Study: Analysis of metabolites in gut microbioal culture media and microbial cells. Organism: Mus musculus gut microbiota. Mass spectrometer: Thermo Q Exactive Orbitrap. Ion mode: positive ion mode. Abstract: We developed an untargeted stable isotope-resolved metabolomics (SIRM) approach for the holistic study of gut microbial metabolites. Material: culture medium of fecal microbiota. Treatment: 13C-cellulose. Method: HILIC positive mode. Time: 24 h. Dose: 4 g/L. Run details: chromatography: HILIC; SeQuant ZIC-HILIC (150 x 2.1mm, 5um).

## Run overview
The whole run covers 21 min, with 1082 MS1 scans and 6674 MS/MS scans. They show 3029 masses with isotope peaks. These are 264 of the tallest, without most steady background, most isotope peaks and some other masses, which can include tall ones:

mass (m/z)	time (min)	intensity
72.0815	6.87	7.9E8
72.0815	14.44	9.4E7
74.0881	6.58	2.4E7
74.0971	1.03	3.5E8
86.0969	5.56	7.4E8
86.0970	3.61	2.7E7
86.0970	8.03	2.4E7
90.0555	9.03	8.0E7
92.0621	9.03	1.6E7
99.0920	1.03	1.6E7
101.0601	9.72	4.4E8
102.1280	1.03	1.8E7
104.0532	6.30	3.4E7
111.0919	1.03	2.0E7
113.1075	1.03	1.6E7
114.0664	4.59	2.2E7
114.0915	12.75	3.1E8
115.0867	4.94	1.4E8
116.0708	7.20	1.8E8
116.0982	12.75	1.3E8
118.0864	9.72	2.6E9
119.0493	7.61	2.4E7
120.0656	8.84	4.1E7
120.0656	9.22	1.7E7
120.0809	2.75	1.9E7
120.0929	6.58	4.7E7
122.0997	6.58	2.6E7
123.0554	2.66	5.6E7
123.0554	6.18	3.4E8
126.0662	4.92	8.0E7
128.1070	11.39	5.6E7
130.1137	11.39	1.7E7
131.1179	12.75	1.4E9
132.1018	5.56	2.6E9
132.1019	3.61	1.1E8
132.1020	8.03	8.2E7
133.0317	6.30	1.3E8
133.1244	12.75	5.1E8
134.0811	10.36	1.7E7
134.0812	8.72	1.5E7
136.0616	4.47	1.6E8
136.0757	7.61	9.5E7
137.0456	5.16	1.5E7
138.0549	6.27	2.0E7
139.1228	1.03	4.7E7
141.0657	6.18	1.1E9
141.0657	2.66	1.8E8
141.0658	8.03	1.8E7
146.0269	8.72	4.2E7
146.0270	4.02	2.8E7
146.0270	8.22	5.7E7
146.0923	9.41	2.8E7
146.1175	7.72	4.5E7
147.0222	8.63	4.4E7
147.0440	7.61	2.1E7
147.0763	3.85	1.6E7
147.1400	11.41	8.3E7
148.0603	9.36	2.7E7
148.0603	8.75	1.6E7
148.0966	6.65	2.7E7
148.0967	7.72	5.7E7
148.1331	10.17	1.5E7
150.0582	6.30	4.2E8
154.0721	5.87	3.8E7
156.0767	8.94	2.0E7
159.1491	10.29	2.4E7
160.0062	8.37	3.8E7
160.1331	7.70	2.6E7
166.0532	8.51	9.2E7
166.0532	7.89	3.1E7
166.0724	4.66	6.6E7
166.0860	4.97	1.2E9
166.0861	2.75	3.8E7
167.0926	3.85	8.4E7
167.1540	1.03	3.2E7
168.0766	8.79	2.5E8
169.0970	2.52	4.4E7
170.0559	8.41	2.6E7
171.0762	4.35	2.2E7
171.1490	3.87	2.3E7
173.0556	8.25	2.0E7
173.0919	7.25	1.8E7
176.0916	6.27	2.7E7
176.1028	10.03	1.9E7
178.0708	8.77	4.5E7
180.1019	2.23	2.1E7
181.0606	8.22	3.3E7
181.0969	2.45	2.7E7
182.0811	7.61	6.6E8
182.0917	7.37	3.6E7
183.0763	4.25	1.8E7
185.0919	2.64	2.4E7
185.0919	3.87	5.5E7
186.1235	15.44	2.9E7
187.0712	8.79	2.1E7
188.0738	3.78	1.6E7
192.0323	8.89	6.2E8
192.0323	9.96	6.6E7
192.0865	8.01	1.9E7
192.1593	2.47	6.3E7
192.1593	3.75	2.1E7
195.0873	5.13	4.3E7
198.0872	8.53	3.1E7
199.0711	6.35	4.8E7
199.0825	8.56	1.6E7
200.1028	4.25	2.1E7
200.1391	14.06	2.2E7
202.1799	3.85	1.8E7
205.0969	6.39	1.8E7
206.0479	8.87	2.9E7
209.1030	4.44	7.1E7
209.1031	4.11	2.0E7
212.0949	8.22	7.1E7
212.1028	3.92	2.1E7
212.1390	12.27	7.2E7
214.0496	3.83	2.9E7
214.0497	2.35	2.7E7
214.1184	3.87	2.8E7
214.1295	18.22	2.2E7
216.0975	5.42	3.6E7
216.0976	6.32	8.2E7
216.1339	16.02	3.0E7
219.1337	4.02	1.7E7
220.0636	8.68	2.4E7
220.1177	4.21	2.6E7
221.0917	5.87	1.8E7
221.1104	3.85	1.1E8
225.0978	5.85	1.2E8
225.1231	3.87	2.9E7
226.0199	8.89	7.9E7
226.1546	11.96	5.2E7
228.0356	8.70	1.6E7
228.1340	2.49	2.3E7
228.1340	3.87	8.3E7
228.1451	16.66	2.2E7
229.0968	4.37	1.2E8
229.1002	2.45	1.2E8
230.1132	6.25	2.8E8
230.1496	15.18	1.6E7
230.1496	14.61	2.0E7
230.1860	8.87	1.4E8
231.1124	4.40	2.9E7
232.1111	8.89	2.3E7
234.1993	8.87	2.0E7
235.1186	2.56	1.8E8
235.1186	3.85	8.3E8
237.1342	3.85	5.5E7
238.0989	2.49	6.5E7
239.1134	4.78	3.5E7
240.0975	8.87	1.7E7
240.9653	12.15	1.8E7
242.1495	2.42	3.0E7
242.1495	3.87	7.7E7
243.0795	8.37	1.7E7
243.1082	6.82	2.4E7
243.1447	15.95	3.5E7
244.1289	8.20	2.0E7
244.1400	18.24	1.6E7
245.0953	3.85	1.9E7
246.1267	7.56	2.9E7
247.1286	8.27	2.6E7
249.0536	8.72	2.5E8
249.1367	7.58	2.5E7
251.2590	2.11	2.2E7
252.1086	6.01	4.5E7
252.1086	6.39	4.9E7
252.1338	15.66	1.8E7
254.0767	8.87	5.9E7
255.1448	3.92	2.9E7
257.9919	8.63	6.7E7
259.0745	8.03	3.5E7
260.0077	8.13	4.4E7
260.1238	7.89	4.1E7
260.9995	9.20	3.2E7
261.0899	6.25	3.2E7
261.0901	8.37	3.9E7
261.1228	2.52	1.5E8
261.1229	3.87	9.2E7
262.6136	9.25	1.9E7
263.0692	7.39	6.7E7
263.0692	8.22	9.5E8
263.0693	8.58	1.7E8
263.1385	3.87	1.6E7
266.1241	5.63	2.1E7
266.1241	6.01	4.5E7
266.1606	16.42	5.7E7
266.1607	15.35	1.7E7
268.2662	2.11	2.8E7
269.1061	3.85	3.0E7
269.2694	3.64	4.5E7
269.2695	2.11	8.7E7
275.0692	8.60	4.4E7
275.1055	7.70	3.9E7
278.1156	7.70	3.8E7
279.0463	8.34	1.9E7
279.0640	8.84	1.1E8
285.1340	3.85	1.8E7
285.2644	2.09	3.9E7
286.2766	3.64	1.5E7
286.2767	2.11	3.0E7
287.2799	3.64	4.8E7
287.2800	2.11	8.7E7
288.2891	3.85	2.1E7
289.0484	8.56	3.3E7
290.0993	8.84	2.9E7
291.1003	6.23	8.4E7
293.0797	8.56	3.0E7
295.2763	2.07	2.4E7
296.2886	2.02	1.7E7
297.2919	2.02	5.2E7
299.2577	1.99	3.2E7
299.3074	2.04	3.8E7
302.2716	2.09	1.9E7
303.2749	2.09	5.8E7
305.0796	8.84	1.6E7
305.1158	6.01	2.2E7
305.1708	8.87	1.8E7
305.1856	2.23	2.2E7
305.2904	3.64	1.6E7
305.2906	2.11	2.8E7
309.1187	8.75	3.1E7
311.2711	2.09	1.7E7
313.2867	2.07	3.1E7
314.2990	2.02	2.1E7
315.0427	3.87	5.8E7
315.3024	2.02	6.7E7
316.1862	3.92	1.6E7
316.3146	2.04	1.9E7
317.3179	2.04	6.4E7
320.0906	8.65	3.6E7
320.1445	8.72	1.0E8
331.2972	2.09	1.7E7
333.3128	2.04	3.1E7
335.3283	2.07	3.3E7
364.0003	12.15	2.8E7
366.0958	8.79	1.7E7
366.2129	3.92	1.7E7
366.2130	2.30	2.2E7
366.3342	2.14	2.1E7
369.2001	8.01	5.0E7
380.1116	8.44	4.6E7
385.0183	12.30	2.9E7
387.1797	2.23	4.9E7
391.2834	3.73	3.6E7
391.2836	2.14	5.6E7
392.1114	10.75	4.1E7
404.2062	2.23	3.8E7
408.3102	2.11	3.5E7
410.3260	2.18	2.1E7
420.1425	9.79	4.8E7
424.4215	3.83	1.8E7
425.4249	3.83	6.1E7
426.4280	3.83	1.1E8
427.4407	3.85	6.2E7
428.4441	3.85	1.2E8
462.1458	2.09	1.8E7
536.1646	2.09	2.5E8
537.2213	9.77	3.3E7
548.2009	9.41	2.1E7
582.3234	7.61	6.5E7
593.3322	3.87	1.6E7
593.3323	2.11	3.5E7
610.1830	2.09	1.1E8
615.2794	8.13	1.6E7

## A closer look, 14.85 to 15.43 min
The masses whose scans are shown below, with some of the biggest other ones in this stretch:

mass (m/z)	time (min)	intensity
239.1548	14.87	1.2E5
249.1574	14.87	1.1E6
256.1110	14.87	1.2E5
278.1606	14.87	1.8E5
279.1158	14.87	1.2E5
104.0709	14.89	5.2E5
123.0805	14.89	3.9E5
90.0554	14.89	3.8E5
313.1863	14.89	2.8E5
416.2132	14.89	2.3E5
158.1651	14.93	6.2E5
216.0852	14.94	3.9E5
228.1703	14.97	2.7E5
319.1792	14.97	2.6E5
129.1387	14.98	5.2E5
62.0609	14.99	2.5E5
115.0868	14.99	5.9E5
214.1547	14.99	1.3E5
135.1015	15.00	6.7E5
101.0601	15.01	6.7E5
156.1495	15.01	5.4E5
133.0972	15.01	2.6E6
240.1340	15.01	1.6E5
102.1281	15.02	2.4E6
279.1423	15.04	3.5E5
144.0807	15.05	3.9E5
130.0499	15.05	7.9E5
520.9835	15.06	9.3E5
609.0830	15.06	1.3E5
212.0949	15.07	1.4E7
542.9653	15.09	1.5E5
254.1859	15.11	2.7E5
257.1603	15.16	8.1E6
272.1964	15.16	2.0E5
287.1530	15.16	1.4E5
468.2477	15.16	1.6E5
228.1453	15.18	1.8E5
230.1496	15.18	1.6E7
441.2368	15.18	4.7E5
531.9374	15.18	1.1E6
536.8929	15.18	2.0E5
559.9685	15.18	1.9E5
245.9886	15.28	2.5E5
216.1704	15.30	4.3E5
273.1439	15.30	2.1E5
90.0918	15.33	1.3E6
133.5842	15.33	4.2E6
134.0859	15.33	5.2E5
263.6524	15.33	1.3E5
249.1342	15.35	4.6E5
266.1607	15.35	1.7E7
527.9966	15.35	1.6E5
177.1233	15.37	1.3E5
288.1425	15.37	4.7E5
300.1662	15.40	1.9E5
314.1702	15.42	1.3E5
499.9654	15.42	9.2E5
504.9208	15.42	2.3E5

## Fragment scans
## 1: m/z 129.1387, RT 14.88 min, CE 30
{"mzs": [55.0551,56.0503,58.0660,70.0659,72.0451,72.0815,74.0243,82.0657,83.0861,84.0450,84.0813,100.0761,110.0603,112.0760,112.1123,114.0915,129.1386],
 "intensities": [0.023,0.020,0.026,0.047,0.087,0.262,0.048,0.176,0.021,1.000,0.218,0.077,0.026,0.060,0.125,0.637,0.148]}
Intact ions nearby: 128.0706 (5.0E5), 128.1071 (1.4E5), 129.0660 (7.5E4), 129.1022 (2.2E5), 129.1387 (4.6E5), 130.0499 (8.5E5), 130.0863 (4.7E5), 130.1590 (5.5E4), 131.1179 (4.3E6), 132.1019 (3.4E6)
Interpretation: Ion C7H17N2+, likely [M+H]+ of C7H16N2; structure open. Some main peaks are unassigned, so the spectrum may be mixed.

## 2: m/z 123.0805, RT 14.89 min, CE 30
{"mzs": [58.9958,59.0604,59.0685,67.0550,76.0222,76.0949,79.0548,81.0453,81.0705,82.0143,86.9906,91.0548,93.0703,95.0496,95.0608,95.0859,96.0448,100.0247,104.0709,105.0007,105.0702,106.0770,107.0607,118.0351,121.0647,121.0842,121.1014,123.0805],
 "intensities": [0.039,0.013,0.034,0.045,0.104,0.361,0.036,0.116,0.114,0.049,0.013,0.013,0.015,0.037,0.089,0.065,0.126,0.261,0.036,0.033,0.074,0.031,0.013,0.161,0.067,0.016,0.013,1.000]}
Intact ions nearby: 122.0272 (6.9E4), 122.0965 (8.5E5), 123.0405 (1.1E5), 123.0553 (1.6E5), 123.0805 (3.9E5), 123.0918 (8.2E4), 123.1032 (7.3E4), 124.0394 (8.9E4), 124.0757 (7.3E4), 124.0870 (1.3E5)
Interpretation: Best ion formula, uncertain: C8H11O+. The spectrum may be mixed.

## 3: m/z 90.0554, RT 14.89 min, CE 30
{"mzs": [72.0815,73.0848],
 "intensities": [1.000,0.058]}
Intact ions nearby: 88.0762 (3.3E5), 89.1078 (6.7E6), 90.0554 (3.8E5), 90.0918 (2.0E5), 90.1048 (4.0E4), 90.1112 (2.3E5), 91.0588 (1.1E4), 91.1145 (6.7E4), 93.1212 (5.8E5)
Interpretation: Composition C3H8NO2+; not identified further. Some main peaks are unassigned, so the spectrum may be mixed. The spectrum may be mixed.

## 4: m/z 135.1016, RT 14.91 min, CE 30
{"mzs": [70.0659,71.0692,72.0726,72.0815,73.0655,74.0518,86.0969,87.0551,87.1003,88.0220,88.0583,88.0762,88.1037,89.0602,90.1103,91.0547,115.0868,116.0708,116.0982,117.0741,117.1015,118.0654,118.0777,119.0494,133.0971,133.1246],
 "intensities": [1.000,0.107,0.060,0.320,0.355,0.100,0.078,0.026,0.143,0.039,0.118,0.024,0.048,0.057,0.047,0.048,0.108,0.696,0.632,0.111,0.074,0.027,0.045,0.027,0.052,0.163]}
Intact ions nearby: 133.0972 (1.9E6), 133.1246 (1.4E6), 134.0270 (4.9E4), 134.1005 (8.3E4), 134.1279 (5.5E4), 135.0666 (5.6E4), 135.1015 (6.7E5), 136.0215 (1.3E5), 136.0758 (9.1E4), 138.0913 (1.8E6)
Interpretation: By mass alone: 86.0969 C5H12N+, 73.0655 C4H9O+, 72.0815 C4H10N+, 70.0659 C4H8N+. No confident formula. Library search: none.

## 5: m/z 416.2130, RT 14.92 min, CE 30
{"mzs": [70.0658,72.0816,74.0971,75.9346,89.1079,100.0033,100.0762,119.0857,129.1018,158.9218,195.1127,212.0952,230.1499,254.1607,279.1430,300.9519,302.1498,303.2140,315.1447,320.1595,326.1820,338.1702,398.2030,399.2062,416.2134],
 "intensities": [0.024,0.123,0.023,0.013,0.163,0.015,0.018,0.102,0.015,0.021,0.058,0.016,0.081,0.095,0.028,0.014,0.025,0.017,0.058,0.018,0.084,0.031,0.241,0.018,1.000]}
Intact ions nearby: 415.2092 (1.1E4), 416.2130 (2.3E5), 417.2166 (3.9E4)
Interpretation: Neutral losses: H2O to 398.2030, C6H10O5 to 254.1607. By mass alone: 119.0857 C9H11+, 100.0762 C5H10NO+, 100.0033 C3H2NO3+, 89.1079 C4H13N2+, 74.0971 C4H12N+, 72.0816 C4H10N+, 70.0658 C4H8N+. Candidate ion formulas, none certain: C17H30N5O7+, score 0.40. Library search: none.

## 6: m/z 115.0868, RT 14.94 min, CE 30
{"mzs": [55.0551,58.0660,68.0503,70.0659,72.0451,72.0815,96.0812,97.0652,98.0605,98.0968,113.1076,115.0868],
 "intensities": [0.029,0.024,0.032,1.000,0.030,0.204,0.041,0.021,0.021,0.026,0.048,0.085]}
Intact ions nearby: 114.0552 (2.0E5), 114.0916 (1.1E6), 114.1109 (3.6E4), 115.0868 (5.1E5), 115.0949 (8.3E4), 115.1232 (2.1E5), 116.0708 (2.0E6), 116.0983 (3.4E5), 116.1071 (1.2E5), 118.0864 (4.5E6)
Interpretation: Ion C5H11N2O+, likely [M+H]+ of C5H10N2O; structure open.
Annotated peaks: 115.0868 = C5H11N2O+ (precursor) | 72.0815 = C4H10N+ (HNCO lost) | 70.0659 = C4H8N+ (CH3NO lost)
Chance of each structure: 3-aminopiperidin-2-one, NC1CCCNC1=O as [M+H]+, p=11% | Ornithine, NCCCC(N)C(=O)O as [M+H-H2O]+, p=11% | prolinamide, NC(=O)C1CCCN1 as [M+H]+, p=11% | something else, p=67%

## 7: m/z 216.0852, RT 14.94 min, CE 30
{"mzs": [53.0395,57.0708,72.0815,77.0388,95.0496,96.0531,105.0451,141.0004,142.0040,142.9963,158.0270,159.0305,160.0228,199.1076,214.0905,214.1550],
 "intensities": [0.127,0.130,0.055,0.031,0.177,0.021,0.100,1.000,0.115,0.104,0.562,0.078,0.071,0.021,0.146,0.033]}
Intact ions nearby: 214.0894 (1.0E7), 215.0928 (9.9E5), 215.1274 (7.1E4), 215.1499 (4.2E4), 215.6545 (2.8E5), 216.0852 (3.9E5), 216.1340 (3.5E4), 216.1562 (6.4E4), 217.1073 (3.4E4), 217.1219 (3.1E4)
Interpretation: By mass alone: 105.0451 C6H5N2+, 95.0496 C6H7O+, 72.0815 C4H10N+, 57.0708 C4H9+, 53.0395 C4H5+. No confident formula. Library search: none. The spectrum may be mixed.

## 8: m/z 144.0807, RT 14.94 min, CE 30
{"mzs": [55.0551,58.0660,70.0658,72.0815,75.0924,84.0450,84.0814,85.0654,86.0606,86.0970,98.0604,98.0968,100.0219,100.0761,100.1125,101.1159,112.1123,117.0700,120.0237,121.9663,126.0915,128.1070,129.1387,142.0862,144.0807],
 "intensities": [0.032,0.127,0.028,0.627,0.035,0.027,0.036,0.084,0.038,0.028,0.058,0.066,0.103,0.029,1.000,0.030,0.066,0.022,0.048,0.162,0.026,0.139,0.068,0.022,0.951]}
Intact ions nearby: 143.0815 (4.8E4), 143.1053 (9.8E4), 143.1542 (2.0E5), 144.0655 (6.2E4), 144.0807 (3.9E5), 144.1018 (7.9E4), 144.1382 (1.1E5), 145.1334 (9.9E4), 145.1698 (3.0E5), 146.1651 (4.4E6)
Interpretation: Best ion formula, uncertain: C10H10N+.

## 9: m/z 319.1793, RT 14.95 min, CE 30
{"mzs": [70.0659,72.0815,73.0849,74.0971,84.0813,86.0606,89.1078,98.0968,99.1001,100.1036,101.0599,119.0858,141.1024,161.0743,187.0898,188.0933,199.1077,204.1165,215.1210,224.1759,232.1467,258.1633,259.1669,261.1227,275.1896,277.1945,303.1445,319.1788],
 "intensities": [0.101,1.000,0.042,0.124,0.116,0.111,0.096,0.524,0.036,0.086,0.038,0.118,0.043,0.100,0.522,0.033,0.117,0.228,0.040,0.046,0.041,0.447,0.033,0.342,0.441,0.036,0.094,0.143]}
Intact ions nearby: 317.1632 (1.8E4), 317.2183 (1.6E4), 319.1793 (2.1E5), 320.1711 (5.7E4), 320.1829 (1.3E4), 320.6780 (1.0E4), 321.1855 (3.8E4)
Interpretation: Neutral losses: CO2 to 275.1896. Candidate ion formulas, none certain: C13H27N4O3S+, score 0.89. Top candidate: [M+H]+ of C13H26N4O3S. Under C13H27N4O3S+: assigned product ions: 275.1896 C12H27N4OS+, 258.1633 C12H24N3OS+, 224.1759 C12H22N3O+, 204.1165 C8H18N3OS+, 199.1077 C9H15N2O3+, 187.0898 C8H15N2OS+, 161.0743 C6H13N2OS+, 141.1024 C7H13N2O+, 119.0858 C9H11+, 98.0968 C6H12N+, 89.1078 C4H13N2+, 86.0606 C4H8NO+, 84.0813 C5H10N+, 74.0971 C4H12N+, 72.0815 C4H10N+, 70.0659 C4H8N+. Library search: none.

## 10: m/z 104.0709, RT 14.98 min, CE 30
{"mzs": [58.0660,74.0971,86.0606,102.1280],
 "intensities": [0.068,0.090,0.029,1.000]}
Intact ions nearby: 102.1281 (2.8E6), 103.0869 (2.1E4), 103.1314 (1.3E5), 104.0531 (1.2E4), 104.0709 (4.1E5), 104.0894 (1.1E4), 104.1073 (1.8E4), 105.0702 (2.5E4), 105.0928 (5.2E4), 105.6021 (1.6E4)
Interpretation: Best ion formula, uncertain: C4H10NO2+. Some main peaks are unassigned, so the spectrum may be mixed.

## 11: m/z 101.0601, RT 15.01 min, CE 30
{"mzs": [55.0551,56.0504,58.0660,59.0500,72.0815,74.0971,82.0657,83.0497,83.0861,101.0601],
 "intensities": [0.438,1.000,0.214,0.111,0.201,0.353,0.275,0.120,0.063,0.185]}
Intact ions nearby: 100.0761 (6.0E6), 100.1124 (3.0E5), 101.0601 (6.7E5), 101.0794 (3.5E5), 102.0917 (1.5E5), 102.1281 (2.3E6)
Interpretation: Ion C5H9O2+, likely [M+H]+ of C5H8O2; structure open.

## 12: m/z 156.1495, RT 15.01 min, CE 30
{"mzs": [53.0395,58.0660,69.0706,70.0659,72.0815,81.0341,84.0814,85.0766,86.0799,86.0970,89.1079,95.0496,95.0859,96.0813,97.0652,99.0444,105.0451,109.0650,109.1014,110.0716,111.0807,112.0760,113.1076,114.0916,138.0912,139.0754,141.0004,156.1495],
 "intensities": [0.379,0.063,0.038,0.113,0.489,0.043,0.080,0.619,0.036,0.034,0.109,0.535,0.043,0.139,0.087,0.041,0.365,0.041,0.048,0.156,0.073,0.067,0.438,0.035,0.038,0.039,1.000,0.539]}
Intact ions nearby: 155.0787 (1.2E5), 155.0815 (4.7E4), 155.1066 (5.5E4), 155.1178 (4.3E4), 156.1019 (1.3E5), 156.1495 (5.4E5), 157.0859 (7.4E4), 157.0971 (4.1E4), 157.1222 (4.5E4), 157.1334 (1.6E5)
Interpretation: Best ion formula, uncertain: C8H18N3+.
Annotated peaks: 156.1495 = C8H18N3+ (precursor) | 113.1076 = C6H13N2+ (C2H5N lost) | 96.0813 = C6H10N+ (C2H8N2 lost) | 95.0859 = C7H11+ (CH7N3 lost) | 89.1079 = C4H13N2+ (C4H5N lost) | 85.0766 = C4H9N2+ (C4H9N lost) | 84.0814 = C5H10N+ (C3H8N2 lost) | 72.0815 = C4H10N+ (C4H8N2 lost) | 70.0659 = C4H8N+ (C4H10N2 lost) | 58.0660 = C3H8N+ (C5H10N2 lost) | 53.0395 = C4H5+

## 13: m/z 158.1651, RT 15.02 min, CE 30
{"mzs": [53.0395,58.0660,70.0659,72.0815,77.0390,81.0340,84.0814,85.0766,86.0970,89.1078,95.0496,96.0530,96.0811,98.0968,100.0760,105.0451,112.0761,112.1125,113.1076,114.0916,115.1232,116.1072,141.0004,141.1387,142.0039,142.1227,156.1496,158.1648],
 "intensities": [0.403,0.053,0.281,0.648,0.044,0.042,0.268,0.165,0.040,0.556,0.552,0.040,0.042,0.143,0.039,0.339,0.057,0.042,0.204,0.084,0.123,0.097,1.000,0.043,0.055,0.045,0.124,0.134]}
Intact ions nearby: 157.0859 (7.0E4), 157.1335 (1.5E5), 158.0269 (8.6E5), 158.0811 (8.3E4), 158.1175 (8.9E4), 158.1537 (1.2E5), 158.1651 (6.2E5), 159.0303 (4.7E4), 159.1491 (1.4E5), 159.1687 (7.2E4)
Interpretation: Composition C8H20N3+; not identified further. The spectrum may be mixed.
Annotated peaks: 158.1648 = C8H20N3+ (precursor) | 141.1387 = C8H17N2+ (NH3 lost) | 115.1232 = C6H15N2+ (C2H5N lost) | 113.1076 = C6H13N2+ (C2H7N lost) | 112.1125 = C7H14N+ (CH6N2 lost) | 98.0968 = C6H12N+ (C2H8N2 lost) | 89.1078 = C4H13N2+ (C4H7N lost) | 85.0766 = C4H9N2+ (C4H11N lost) | 84.0814 = C5H10N+ (C3H10N2 lost) | 77.0390 = C6H5+ | 72.0815 = C4H10N+ (C4H10N2 lost) | 70.0659 = C4H8N+ (C4H12N2 lost) | 58.0660 = C3H8N+ | 53.0395 = C4H5+

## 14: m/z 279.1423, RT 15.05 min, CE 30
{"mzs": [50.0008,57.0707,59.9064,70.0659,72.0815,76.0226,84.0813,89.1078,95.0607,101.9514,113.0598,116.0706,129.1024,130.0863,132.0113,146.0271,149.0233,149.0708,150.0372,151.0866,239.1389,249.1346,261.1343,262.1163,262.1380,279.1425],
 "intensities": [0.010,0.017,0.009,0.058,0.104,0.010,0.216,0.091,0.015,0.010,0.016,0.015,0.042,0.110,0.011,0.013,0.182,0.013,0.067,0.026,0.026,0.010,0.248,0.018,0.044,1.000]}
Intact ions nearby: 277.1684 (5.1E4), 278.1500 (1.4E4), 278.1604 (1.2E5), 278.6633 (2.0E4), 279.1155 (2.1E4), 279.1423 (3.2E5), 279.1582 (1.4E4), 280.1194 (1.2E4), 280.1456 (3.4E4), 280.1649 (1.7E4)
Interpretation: Composition C11H20N4NaO3+; not identified further. Likely class: Carboxylic acids and derivatives. This ion alone may not settle the call.
Annotated peaks: 279.1425 = C11H20N4NaO3+ (precursor) | 262.1163 = C11H17N3NaO3+ (NH3 lost) | 151.0866 = C8H11N2O+ | 149.0708 = C8H9N2O+ | 149.0233 = C8H5O3+ | 130.0863 = C6H12NO2+ | 129.1024 = C6H13N2O+ | 116.0706 = C5H10NO2+ | 113.0598 = C6H9O2+ | 95.0607 = C5H7N2+ | 89.1078 = C4H13N2+ | 84.0813 = C5H10N+ | 72.0815 = C4H10N+ | 70.0659 = C4H8N+ | 57.0707 = C4H9+ | 50.0008 = CHNNa+

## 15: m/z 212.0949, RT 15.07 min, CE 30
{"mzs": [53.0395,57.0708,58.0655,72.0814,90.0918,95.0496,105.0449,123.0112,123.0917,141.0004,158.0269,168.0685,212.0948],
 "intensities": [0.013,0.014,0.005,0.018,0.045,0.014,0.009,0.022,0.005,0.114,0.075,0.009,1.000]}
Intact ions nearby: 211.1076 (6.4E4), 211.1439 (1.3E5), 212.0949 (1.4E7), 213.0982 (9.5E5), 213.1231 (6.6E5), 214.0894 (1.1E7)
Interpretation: Best ion formula, uncertain: C7H18NO4S+.

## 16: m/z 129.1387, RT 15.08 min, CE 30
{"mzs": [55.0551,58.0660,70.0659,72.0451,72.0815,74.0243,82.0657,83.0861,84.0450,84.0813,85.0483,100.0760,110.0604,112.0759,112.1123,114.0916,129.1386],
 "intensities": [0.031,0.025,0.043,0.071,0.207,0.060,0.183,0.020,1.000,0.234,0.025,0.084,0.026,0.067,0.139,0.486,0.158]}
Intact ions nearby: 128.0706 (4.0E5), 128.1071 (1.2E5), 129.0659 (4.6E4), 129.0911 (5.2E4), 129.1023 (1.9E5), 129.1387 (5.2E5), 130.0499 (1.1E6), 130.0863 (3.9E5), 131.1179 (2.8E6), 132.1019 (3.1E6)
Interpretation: Ion C7H17N2+, likely [M+H]+ of C7H16N2; structure open. Some main peaks are unassigned, so the spectrum may be mixed.

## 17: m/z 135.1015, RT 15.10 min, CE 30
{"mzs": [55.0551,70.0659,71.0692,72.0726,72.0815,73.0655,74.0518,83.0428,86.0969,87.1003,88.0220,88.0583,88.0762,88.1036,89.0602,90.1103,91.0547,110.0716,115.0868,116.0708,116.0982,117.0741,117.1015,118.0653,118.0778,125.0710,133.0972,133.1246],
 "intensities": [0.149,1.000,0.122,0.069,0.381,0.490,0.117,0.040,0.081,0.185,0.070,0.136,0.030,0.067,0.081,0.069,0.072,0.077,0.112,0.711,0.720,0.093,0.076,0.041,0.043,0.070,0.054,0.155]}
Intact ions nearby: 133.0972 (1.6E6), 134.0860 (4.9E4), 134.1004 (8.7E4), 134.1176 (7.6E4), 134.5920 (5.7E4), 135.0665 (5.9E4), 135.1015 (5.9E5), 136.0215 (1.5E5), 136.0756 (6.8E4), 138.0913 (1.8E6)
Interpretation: By mass alone: 89.0602 C4H9O2+, 86.0969 C5H12N+, 73.0655 C4H9O+, 72.0815 C4H10N+, 70.0659 C4H8N+. No confident formula. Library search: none.

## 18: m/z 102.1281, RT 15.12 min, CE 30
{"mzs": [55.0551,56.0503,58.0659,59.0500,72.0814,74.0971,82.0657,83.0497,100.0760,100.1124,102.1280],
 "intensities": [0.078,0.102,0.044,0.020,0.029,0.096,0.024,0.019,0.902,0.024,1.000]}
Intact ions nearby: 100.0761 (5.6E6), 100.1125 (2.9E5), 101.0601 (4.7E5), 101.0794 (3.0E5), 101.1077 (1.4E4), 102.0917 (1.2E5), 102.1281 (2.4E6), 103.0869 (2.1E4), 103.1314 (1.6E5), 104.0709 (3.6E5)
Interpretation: Best ion formula, uncertain: C6H16N+.

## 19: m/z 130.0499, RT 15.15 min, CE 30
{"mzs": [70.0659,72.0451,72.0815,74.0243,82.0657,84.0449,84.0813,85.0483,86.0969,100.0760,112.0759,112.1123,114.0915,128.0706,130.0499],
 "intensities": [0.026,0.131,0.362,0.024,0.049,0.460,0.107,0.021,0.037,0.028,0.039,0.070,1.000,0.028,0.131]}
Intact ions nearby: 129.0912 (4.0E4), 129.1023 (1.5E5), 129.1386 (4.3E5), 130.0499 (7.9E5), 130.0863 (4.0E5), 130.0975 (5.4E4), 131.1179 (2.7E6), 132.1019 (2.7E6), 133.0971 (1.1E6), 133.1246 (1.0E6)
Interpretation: Best ion formula, uncertain: C5H8NO3+. Some main peaks are unassigned, so the spectrum may be mixed.

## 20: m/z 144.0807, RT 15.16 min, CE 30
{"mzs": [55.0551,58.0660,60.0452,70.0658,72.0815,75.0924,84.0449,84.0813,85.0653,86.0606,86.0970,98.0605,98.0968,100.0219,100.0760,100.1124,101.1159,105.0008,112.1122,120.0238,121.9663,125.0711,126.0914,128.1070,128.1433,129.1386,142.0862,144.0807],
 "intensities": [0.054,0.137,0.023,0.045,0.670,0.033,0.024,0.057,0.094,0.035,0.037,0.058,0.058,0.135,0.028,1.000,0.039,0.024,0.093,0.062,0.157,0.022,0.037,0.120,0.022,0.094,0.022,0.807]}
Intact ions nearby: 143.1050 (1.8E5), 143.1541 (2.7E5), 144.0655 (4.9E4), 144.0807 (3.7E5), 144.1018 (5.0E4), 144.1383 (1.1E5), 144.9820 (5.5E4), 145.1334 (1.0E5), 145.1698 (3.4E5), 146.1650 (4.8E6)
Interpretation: Best ion formula, uncertain: C10H10N+.

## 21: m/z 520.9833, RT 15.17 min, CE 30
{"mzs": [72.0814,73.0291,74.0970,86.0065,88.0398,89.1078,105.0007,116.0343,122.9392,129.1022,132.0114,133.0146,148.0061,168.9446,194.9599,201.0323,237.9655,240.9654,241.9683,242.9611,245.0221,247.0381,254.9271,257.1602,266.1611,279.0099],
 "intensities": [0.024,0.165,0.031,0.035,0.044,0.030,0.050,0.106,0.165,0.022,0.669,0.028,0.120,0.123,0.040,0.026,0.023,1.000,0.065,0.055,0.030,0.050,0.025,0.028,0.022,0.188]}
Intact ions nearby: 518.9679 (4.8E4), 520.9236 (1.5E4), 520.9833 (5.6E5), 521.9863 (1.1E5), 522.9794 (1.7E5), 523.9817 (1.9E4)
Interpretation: By mass alone: 116.0343 C4H6NO3+, 73.0291 C3H5O2+. No confident formula. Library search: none.

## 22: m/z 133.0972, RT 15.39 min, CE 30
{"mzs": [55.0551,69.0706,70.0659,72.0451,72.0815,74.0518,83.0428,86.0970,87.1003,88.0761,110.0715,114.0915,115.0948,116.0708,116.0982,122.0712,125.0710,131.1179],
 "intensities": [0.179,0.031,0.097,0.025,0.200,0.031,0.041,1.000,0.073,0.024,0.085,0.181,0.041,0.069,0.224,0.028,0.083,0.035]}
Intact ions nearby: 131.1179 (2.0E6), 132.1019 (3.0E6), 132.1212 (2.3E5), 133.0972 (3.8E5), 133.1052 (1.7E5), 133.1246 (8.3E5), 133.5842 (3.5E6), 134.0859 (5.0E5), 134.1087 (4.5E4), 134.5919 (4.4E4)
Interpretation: Composition C5H13N2O2+; not identified further. The spectrum may be mixed.

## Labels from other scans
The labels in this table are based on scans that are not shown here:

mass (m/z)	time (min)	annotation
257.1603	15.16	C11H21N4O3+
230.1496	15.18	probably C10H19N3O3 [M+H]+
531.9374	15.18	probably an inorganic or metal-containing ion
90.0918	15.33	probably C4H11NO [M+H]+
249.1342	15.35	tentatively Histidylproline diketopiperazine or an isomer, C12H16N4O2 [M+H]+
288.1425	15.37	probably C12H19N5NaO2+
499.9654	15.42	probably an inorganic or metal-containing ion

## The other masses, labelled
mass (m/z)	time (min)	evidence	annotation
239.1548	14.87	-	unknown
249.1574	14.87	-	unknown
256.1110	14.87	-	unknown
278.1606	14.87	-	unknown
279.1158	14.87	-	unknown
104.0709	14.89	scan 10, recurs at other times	tentatively C4H10NO2+ (the spectrum may be mixed) (perhaps background, or a peak's tail)
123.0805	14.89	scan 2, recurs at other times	tentatively C8H11O+ (the spectrum may be mixed) (perhaps background, or a peak's tail)
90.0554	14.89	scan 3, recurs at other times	probably C3H8NO2+ (the spectrum may be mixed) (perhaps background, or a peak's tail)
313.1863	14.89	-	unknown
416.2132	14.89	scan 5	unknown
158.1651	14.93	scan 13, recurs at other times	C8H20N3+ (the spectrum may be mixed) (perhaps background, or a peak's tail)
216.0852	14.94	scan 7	unknown
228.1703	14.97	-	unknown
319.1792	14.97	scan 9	unknown
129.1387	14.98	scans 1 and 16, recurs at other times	probably C7H16N2 [M+H]+ (the spectrum may be mixed) (perhaps background, or a peak's tail)
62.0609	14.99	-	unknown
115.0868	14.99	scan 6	probably C5H10N2O [M+H]+
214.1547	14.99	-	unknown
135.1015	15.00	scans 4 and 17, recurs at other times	unknown (perhaps background, or a peak's tail)
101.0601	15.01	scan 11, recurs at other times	probably C5H8O2 [M+H]+ (perhaps background, or a peak's tail)
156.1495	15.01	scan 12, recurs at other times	tentatively C8H18N3+ (perhaps background, or a peak's tail)
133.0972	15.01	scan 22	probably C5H13N2O2+ (the spectrum may be mixed)
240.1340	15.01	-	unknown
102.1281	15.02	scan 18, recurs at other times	tentatively C6H16N+ (perhaps background, or a peak's tail)
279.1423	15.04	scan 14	probably C11H20N4NaO3+
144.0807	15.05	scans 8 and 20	tentatively C10H10N+
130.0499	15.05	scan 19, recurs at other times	tentatively C5H8NO3+ (the spectrum may be mixed) (perhaps background, or a peak's tail)
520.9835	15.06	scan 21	unknown
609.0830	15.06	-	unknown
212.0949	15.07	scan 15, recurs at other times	tentatively C7H18NO4S+ (perhaps background, or a peak's tail)
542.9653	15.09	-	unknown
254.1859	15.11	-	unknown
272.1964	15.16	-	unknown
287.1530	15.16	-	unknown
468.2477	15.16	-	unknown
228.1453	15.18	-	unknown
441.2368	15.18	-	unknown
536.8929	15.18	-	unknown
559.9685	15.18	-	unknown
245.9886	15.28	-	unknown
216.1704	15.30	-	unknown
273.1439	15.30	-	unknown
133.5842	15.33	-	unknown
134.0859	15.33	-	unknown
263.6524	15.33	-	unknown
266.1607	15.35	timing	probably [M+NH4]+ of the molecule that gives 249.1342 (tentatively Histidylproline diketopiperazine or an isomer)
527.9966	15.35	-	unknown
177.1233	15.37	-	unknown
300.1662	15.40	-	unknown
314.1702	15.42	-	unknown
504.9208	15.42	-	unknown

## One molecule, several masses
- At 15.35 min, 2 masses probably come from one molecule, tentatively Histidylproline diketopiperazine or an isomer (C12H16N4O2): 249.1342 [M+H]+ and 266.1607 [M+NH4]+.